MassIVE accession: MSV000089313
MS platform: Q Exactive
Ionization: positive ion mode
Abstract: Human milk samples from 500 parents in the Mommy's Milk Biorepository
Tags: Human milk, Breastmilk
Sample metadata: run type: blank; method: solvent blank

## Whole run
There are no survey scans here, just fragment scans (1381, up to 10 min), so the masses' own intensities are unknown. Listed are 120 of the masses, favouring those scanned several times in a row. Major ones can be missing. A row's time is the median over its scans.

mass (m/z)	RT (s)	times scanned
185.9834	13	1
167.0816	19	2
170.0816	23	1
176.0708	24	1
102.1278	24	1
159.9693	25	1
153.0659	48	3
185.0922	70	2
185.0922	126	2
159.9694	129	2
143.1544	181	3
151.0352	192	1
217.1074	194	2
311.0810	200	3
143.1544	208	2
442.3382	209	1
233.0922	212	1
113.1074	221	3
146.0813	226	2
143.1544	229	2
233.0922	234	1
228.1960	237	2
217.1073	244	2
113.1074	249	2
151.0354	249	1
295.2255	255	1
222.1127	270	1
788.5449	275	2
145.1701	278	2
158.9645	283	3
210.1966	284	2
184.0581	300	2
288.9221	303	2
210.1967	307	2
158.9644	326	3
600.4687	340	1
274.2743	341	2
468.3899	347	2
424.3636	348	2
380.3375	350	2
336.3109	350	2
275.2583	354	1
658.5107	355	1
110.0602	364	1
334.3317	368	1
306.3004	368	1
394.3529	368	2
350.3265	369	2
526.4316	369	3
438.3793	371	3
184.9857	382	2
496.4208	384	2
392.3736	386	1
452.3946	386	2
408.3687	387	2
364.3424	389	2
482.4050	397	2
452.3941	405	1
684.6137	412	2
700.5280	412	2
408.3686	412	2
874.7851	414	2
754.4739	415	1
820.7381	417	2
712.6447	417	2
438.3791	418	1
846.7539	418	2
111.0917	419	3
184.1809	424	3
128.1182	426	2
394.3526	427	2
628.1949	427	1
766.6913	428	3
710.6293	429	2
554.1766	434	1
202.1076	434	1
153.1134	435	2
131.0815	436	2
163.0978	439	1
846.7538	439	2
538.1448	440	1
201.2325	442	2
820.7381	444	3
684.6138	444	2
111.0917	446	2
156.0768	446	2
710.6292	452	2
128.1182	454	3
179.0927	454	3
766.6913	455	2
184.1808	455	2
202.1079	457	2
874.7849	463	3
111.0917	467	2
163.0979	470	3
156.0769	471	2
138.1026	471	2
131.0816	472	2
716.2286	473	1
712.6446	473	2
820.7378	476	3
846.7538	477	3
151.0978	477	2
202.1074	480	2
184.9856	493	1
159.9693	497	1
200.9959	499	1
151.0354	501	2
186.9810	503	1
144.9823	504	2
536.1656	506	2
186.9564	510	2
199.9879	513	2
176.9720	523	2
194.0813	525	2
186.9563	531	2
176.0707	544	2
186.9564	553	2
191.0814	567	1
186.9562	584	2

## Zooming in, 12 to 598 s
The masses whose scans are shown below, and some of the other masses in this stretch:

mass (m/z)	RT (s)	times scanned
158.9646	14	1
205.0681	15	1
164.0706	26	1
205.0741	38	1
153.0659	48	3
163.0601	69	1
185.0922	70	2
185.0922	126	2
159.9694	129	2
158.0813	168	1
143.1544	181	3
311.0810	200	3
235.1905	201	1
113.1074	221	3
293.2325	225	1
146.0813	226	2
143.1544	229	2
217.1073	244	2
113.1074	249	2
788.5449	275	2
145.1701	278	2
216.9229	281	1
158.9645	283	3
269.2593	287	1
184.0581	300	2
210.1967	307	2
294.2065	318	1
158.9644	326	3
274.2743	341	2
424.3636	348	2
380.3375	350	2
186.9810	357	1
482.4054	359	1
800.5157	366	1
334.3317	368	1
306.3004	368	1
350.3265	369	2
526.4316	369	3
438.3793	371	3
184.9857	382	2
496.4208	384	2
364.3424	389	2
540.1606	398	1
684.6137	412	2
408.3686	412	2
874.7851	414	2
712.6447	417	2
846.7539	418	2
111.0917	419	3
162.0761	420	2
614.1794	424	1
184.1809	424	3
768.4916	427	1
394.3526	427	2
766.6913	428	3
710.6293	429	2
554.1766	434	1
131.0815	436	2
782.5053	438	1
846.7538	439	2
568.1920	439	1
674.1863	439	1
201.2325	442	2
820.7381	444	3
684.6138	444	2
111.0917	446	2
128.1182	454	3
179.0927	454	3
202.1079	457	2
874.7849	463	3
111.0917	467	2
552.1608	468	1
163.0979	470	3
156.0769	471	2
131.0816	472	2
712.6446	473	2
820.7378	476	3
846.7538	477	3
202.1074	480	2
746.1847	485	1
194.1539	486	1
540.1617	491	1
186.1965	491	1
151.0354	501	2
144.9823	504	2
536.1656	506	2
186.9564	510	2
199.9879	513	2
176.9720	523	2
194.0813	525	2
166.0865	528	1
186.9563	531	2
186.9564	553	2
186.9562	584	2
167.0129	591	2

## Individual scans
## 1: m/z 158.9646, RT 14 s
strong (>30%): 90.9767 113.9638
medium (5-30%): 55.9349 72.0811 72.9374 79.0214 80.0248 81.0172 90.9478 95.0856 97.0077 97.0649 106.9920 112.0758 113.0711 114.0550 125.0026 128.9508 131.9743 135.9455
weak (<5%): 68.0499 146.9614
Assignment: Likely salt cluster ion. A better scan would help confirm this.

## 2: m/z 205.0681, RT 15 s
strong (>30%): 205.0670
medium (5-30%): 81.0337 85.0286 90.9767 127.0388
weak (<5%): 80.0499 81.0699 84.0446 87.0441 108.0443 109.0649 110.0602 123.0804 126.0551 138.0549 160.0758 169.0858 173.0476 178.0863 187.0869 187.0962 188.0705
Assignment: [M+Na]+ of C6H14O6; a weak lead is Mannitol, OCC(O)C(O)C(O)C(O)CO or something close to it.

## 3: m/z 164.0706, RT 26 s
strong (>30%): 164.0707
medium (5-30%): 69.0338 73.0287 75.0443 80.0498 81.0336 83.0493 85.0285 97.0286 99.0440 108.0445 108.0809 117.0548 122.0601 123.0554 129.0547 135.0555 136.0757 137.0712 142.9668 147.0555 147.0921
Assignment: Ion C9H10NO2+, likely [M+H]+ of C9H9NO2; structure open.
Peak assignments:
  m/z 164.0707 C9H10NO2+ precursor
  m/z 136.0757 C8H10NO+
  m/z 122.0601 C7H8NO+
  m/z 108.0809 C7H10N+
  m/z 108.0445 C6H6NO+
  m/z 99.0440 C5H7O2+
  m/z 97.0286 C5H5O2+
  m/z 85.0285 C4H5O2+
  m/z 83.0493 C5H7O+
  m/z 81.0336 C5H5O+
  m/z 80.0498 C5H6N+
  m/z 75.0443 C3H7O2+
  m/z 73.0287 C3H5O2+
  m/z 69.0338 C4H5O+
Possible structures for C9H9NO2 [M+H]+ (probability):
  3-hydroxy-5-methyl-5,6-dihydrocyclopenta[b]pyridin-7-one, CC1CC(=O)c2ncc(O)cc21: 0.04
  4-Acetamidobenzaldehyde, CC(=O)Nc1ccc(C=O)cc1: 0.04
  1,6,7,8-tetrahydroquinoline-2,5-dione, O=C1CCCc2[nH]c(=O)ccc21: 0.04
  other: 0.88

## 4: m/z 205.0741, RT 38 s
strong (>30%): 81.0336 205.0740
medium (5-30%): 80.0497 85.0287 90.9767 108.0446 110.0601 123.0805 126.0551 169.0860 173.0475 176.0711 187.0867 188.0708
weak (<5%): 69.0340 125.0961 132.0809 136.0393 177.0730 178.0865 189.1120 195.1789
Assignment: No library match. No confident formula. Losses from the precursor: CH4O to 173.0475. Low-mass fragments fit 132.0809 C9H10N+, 126.0551 C6H8NO2+, 125.0961 C8H13O+, 123.0805 C8H11O+, 110.0601 C6H8NO+, 108.0446 C6H6NO+, 85.0287 C4H5O2+, 81.0336 C5H5O+, 80.0497 C5H6N+.

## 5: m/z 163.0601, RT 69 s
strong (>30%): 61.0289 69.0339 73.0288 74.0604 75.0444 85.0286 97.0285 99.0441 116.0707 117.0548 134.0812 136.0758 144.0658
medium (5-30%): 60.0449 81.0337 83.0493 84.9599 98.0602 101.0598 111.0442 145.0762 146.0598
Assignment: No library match. No confident formula. Losses from the precursor: CH2O2 to 117.0548, CH2O2 + H2O to 99.0441. Low-mass fragments fit 117.0548 C5H9O3+, 111.0442 C6H7O2+, 101.0598 C5H9O2+, 99.0441 C5H7O2+, 98.0602 C5H8NO+, 97.0285 C5H5O2+, 85.0286 C4H5O2+, 83.0493 C5H7O+, 75.0444 C3H7O2+, 73.0288 C3H5O2+, 69.0339 C4H5O+, 61.0289 C2H5O2+, 60.0449 C2H6NO+.

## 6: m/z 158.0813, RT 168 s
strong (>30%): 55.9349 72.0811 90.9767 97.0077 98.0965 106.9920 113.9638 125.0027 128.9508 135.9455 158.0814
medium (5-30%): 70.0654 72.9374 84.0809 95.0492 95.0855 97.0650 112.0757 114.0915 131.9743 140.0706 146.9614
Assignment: Tentative composition C7H12NO3+. Much of the strong signal is not assigned to this ion.

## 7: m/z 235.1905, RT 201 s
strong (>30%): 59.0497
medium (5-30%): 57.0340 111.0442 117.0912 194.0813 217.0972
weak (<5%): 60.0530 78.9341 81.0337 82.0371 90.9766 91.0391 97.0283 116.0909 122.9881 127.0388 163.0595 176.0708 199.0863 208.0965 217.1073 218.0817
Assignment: Ion C12H27O4+, likely [M+H]+ of C12H26O4; structure open.
Peak assignments:
  m/z 117.0912 C6H13O2+
  m/z 59.0497 C3H7O+
  m/z 57.0340 C3H5O+

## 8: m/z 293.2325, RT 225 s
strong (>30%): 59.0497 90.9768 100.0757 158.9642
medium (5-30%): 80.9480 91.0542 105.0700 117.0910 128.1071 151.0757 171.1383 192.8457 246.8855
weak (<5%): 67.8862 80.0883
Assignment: Tentative composition C15H33O5+. Much of the strong signal is not assigned to this ion.

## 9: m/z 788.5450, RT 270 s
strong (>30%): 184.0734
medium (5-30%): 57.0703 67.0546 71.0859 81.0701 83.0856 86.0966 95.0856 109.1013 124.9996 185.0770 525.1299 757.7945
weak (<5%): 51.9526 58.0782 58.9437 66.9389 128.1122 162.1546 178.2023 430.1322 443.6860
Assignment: Likely the lipid PS 36:2 (C42H78NO10P, [M+H]+).
Peak assignments:
  m/z 184.0734 C5H15NO4P+
  m/z 124.9996 C2H6O4P+
  m/z 109.1013 C8H13+
  m/z 95.0856 C7H11+
  m/z 86.0966 C5H12N+
  m/z 83.0856 C6H11+
  m/z 81.0701 C6H9+
  m/z 71.0859 C5H11+
  m/z 67.0546 C5H7+
  m/z 57.0703 C4H9+

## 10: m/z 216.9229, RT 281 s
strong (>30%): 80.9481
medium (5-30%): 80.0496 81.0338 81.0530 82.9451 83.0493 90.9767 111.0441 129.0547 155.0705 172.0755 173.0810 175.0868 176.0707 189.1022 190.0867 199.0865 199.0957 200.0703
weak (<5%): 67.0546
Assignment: Probably not a sample metabolite as such: salt cluster ion, C2H2O4ClNa4+.

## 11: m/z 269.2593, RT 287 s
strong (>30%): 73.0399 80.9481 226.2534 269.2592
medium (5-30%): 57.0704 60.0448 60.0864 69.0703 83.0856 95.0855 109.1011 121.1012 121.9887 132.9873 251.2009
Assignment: Tentative composition C16H33N2O+. A better scan would help confirm this.
Peak assignments:
  m/z 269.2592 C16H33N2O+ precursor
  m/z 226.2534 C15H32N+
  m/z 121.1012 C9H13+
  m/z 109.1011 C8H13+
  m/z 95.0855 C7H11+
  m/z 83.0856 C6H11+
  m/z 73.0399 C2H5N2O+
  m/z 69.0703 C5H9+
  m/z 60.0448 C2H6NO+
  m/z 57.0704 C4H9+

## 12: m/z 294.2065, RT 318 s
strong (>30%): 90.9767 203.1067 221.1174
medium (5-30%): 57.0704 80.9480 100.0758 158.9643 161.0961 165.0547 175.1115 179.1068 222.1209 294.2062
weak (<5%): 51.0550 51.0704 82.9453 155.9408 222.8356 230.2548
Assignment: Tentative composition C17H28NO3+. Another ion of the same compound would help confirm this.
Peak assignments:
  m/z 294.2062 C17H28NO3+ precursor
  m/z 221.1174 C13H17O3+
  m/z 179.1068 C11H15O2+
  m/z 175.1115 C12H15O+
  m/z 165.0547 C9H9O3+
  m/z 161.0961 C11H13O+
  m/z 57.0704 C4H9+

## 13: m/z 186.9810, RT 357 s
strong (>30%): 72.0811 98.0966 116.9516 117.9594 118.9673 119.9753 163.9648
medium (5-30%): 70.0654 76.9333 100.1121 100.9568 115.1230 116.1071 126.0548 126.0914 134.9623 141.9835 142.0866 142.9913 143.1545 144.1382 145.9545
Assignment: Likely inorganic or metal-containing ion. A better scan would help confirm this.

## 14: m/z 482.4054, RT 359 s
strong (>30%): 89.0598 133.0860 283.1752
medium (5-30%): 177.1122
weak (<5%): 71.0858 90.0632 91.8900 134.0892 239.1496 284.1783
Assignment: Ion C25H56NO7+, likely [M+NH4]+ of C25H52O7; structure open.
Peak assignments:
  m/z 283.1752 C12H27O7+
Possible structures for C25H52O7 [M+NH4]+ (probability):
  CCCCCCCCCCCCCOCCOCCOCCOCCOCCOCCO: 0.27
  CCCCCCCCCCCC(C)OCCOCCOCCOCCOCCOCCO (in silico): 0.08
  other: 0.65

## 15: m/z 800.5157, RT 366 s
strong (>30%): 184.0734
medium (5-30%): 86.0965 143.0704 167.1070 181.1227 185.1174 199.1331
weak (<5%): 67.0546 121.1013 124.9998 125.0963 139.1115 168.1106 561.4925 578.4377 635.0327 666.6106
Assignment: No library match. No confident formula. Low-mass fragments fit 167.1070 C10H15O2+, 143.0704 C7H11O3+, 86.0965 C5H12N+.

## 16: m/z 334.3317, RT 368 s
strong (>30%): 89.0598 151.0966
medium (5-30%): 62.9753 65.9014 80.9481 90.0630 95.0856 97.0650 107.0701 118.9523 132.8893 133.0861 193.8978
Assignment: [M+NH4]+ of C19H40O3; a weak lead is 2-(2-pentadecoxyethoxy)ethanol, CCCCCCCCCCCCCCCOCCOCCO or something close to it.
Peak assignments:
  m/z 107.0701 C4H11O3+
  m/z 97.0650 C6H9O+
  m/z 95.0856 C7H11+

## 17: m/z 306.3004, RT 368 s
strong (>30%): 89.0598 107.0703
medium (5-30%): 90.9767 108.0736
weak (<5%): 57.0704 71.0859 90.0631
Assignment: [M+NH4]+ of C17H36O3; a weak lead is 2-(2-tridecoxyethoxy)ethanol, CCCCCCCCCCCCCOCCOCCO or something close to it.
Peak assignments:
  m/z 107.0703 C4H11O3+

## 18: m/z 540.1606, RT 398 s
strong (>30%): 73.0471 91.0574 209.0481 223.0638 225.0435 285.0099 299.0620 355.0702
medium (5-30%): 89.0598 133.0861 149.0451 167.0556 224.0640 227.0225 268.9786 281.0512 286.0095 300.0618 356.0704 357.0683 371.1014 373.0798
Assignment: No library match. No confident formula. Low-mass fragments fit 133.0861 C6H13O3+, 89.0598 C4H9O2+. Commonly read as 133.0861 (polyethylene glycol unit), 89.0598 (polyethylene glycol unit), though other structures fit.

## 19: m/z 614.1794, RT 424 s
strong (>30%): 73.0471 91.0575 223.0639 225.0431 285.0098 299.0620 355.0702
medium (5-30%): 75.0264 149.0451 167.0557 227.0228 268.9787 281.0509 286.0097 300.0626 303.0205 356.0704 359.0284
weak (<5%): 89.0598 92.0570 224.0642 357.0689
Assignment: Likely siloxane background ion.

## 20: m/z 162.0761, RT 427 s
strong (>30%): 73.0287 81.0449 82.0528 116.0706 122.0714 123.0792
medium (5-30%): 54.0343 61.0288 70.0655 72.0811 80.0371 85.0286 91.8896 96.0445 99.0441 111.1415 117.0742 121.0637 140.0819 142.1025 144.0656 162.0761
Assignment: Composition C6H12NO4+; not identified further. Much of the strong signal is not assigned to this ion.

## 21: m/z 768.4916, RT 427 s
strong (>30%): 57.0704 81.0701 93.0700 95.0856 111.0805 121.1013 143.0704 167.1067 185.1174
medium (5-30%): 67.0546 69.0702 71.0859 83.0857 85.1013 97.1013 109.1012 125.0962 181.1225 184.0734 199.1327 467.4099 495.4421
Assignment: [M+NH4]+ of C41H66O12, probably Monactin, CCC1CC2CCC(O2)C(C)C(=O)OC(C)CC2CCC(O2)C(C)C(=O)OC(C)CC2CCC(O2)C(C)C(=O)OC(C)CC2CCC(O2)C(C)C(=O)O1. A better scan would help confirm this.
Peak assignments:
  m/z 495.4421 C31H59O4+
  m/z 467.4099 C29H55O4+
  m/z 199.1327 C11H19O3+
  m/z 185.1174 C10H17O3+
  m/z 181.1225 C11H17O2+
  m/z 167.1067 C10H15O2+
  m/z 143.0704 C7H11O3+
  m/z 125.0962 C8H13O+
  m/z 121.1013 C9H13+
  m/z 111.0805 C7H11O+
  m/z 109.1012 C8H13+
  m/z 97.1013 C7H13+
  m/z 95.0856 C7H11+
  m/z 93.0700 C7H9+
  m/z 85.1013 C6H13+
  m/z 83.0857 C6H11+
  m/z 81.0701 C6H9+
  m/z 71.0859 C5H11+
  m/z 69.0702 C5H9+
  m/z 67.0546 C5H7+
  m/z 57.0704 C4H9+
Possible structures for C41H66O12 [M+NH4]+ (probability):
  Monactin, CCC1CC2CCC(O2)C(C)C(=O)OC(C)CC2CCC(O2)C(C)C(=O)OC(C)CC2CCC(O2)C(C)C(=O)OC(C)CC2CCC(O2)C(C)C(=O)O1: 0.73
  other: 0.27

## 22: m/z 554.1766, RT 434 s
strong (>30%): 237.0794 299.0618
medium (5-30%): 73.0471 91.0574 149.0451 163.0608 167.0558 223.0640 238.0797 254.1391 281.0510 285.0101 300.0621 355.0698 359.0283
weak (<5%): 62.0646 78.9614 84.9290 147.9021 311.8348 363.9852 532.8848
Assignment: Likely siloxane background ion.

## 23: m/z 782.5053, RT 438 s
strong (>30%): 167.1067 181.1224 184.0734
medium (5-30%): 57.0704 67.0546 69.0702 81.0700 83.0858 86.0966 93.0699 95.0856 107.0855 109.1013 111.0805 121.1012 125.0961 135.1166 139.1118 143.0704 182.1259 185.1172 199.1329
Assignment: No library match. No confident formula. Low-mass fragments fit 167.1067 C10H15O2+, 143.0704 C7H11O3+, 139.1118 C9H15O+, 135.1166 C10H15+, 125.0961 C8H13O+, 121.1012 C9H13+, 111.0805 C7H11O+, 109.1013 C8H13+, 107.0855 C8H11+, 95.0856 C7H11+, 93.0699 C7H9+, 86.0966 C5H12N+, 83.0858 C6H11+, 81.0700 C6H9+, 69.0702 C5H9+, 67.0546 C5H7+, 57.0704 C4H9+.

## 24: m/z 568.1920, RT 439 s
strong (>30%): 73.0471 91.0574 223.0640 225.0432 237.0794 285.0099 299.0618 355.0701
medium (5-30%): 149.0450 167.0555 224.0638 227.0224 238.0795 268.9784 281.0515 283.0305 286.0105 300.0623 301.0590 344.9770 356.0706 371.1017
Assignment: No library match. No confident formula. Low-mass fragments fit 149.0450 C5H9O5+.

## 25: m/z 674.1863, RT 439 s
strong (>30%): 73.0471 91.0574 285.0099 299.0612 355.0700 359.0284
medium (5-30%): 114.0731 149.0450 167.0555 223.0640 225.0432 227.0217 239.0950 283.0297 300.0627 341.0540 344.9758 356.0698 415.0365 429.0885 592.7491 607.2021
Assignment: Likely siloxane background ion.

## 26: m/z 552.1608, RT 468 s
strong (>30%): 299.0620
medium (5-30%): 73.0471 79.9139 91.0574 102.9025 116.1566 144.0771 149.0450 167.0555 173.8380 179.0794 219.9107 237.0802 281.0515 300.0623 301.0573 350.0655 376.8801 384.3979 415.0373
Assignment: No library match. No confident formula. Low-mass fragments fit 149.0450 C5H9O5+, 144.0771 C5H10N3O2+.

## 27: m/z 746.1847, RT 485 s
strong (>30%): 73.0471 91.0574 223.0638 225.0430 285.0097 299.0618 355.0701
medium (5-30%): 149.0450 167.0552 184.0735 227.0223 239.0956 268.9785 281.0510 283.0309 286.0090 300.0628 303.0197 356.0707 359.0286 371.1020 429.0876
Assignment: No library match. No confident formula. Low-mass fragments fit 149.0450 C5H9O5+.

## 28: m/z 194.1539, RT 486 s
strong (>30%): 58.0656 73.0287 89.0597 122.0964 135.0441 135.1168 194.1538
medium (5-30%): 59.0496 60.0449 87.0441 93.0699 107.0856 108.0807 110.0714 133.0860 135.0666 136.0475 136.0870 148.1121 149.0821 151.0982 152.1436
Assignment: Ion C12H20NO+, likely [M+H]+ of C12H19NO; structure open.

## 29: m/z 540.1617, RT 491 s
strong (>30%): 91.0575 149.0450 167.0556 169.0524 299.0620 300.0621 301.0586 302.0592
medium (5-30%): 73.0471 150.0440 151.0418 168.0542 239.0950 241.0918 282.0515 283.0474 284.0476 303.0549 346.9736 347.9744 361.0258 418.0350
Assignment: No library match. No confident formula. Low-mass fragments fit 149.0450 C5H9O5+.

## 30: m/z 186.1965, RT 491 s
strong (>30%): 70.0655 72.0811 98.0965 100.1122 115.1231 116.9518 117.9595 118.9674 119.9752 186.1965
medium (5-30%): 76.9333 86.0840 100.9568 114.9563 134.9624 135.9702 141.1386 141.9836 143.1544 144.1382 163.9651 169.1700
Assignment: Ion C10H24N3+, likely [M+H]+ of C10H23N3; structure open.
Peak assignments:
  m/z 186.1965 C10H24N3+ precursor
  m/z 169.1700 C10H21N2+
  m/z 143.1544 C8H19N2+
  m/z 141.1386 C8H17N2+
  m/z 115.1231 C6H15N2+
  m/z 100.1122 C6H14N+
  m/z 98.0965 C6H12N+
  m/z 72.0811 C4H10N+
  m/z 70.0655 C4H8N+

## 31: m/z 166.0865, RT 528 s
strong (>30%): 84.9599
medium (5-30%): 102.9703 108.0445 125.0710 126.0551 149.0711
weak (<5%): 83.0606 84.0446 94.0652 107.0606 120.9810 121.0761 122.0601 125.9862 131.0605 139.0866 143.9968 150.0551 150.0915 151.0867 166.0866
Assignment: Tentative composition C9H12NO2+. Possibly formed in the source. Much of the strong signal is not assigned to this ion.

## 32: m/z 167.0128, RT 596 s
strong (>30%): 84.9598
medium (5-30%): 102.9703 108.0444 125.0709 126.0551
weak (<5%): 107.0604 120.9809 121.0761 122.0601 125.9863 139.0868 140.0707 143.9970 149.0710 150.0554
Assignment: Probably not a sample metabolite as such: calcium adduct ion, CaC5H7N2O2+.

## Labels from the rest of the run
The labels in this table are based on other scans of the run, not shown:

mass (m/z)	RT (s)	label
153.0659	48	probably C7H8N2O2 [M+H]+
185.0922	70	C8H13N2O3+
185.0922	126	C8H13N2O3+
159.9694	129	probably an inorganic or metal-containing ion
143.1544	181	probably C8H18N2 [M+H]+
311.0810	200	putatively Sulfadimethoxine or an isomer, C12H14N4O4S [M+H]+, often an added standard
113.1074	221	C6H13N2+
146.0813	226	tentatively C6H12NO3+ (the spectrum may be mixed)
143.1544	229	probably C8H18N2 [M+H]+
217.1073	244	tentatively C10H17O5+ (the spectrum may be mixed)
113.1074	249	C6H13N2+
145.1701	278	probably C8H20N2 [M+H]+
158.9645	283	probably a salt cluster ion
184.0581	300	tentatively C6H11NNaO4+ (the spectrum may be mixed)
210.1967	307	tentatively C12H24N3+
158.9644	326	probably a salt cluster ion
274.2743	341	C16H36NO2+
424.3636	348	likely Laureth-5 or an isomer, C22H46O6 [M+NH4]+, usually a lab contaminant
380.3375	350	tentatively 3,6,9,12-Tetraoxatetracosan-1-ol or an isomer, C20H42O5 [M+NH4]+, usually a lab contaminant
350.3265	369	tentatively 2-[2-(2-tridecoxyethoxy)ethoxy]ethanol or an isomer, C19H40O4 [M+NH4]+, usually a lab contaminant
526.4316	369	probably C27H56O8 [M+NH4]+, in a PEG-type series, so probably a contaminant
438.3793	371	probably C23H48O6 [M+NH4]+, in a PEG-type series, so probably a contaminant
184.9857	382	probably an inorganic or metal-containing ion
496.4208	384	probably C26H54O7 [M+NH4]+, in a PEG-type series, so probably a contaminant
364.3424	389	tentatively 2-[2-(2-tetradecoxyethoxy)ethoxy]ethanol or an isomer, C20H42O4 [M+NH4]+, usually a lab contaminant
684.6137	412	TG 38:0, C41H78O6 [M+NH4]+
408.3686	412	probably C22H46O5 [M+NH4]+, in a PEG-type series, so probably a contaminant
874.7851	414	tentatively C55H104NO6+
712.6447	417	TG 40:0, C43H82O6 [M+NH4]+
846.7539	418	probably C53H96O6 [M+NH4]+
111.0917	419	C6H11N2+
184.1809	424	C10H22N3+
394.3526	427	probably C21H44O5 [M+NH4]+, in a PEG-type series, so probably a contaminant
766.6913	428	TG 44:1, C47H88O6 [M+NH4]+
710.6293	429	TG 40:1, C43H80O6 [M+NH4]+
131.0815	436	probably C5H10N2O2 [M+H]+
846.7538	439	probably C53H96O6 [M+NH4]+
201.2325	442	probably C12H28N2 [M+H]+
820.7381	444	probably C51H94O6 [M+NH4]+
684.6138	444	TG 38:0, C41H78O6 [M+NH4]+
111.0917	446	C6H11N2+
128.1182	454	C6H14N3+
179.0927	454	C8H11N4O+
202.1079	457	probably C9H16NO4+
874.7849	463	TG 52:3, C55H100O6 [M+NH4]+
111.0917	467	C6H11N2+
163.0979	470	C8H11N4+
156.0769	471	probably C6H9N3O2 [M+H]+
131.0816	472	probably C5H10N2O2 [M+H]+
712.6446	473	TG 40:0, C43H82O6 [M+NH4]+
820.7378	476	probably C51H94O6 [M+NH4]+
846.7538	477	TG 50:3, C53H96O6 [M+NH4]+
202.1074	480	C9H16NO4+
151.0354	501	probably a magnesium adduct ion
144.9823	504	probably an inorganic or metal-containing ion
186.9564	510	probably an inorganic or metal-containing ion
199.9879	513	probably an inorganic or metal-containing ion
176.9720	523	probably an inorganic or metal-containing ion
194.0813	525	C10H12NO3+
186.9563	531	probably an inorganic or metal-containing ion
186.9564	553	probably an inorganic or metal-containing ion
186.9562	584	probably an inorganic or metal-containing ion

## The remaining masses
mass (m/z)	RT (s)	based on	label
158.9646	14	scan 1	probably a salt cluster ion
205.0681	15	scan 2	tentatively Mannitol or an isomer, C6H14O6 [M+Na]+
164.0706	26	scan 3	probably C9H9NO2 [M+H]+
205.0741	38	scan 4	not assigned
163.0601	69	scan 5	not assigned
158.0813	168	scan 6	tentatively C7H12NO3+ (the spectrum may be mixed)
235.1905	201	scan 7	probably C12H26O4 [M+H]+
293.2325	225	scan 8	tentatively C15H33O5+ (the spectrum may be mixed)
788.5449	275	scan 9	likely PS 36:2, C42H78NO10P [M+H]+
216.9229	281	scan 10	probably a salt cluster ion
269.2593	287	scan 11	tentatively C16H33N2O+
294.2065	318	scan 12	tentatively C17H28NO3+
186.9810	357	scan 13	probably an inorganic or metal-containing ion
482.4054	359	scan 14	probably C25H52O7 [M+NH4]+, in a PEG-type series, so probably a contaminant
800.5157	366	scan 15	not assigned
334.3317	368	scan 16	tentatively 2-(2-pentadecoxyethoxy)ethanol or an isomer, C19H40O3 [M+NH4]+, usually a lab contaminant
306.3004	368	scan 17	tentatively 2-(2-tridecoxyethoxy)ethanol or an isomer, C17H36O3 [M+NH4]+, usually a lab contaminant
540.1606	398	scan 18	not assigned
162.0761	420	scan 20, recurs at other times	probably C6H12NO4+ (the spectrum may be mixed) (perhaps background, or a peak's tail)
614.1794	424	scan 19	probably a siloxane background ion
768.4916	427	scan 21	likely Monactin, C41H66O12 [M+NH4]+
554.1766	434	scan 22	probably a siloxane background ion
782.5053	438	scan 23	not assigned
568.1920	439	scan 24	not assigned
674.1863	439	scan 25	probably a siloxane background ion
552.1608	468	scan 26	not assigned
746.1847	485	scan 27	not assigned
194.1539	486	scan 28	probably C12H19NO [M+H]+
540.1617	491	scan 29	not assigned
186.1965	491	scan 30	probably C10H23N3 [M+H]+
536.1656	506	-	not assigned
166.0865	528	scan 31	tentatively C9H12NO2+ (the spectrum may be mixed)
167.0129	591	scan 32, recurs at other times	probably a calcium adduct ion (perhaps background, or a peak's tail)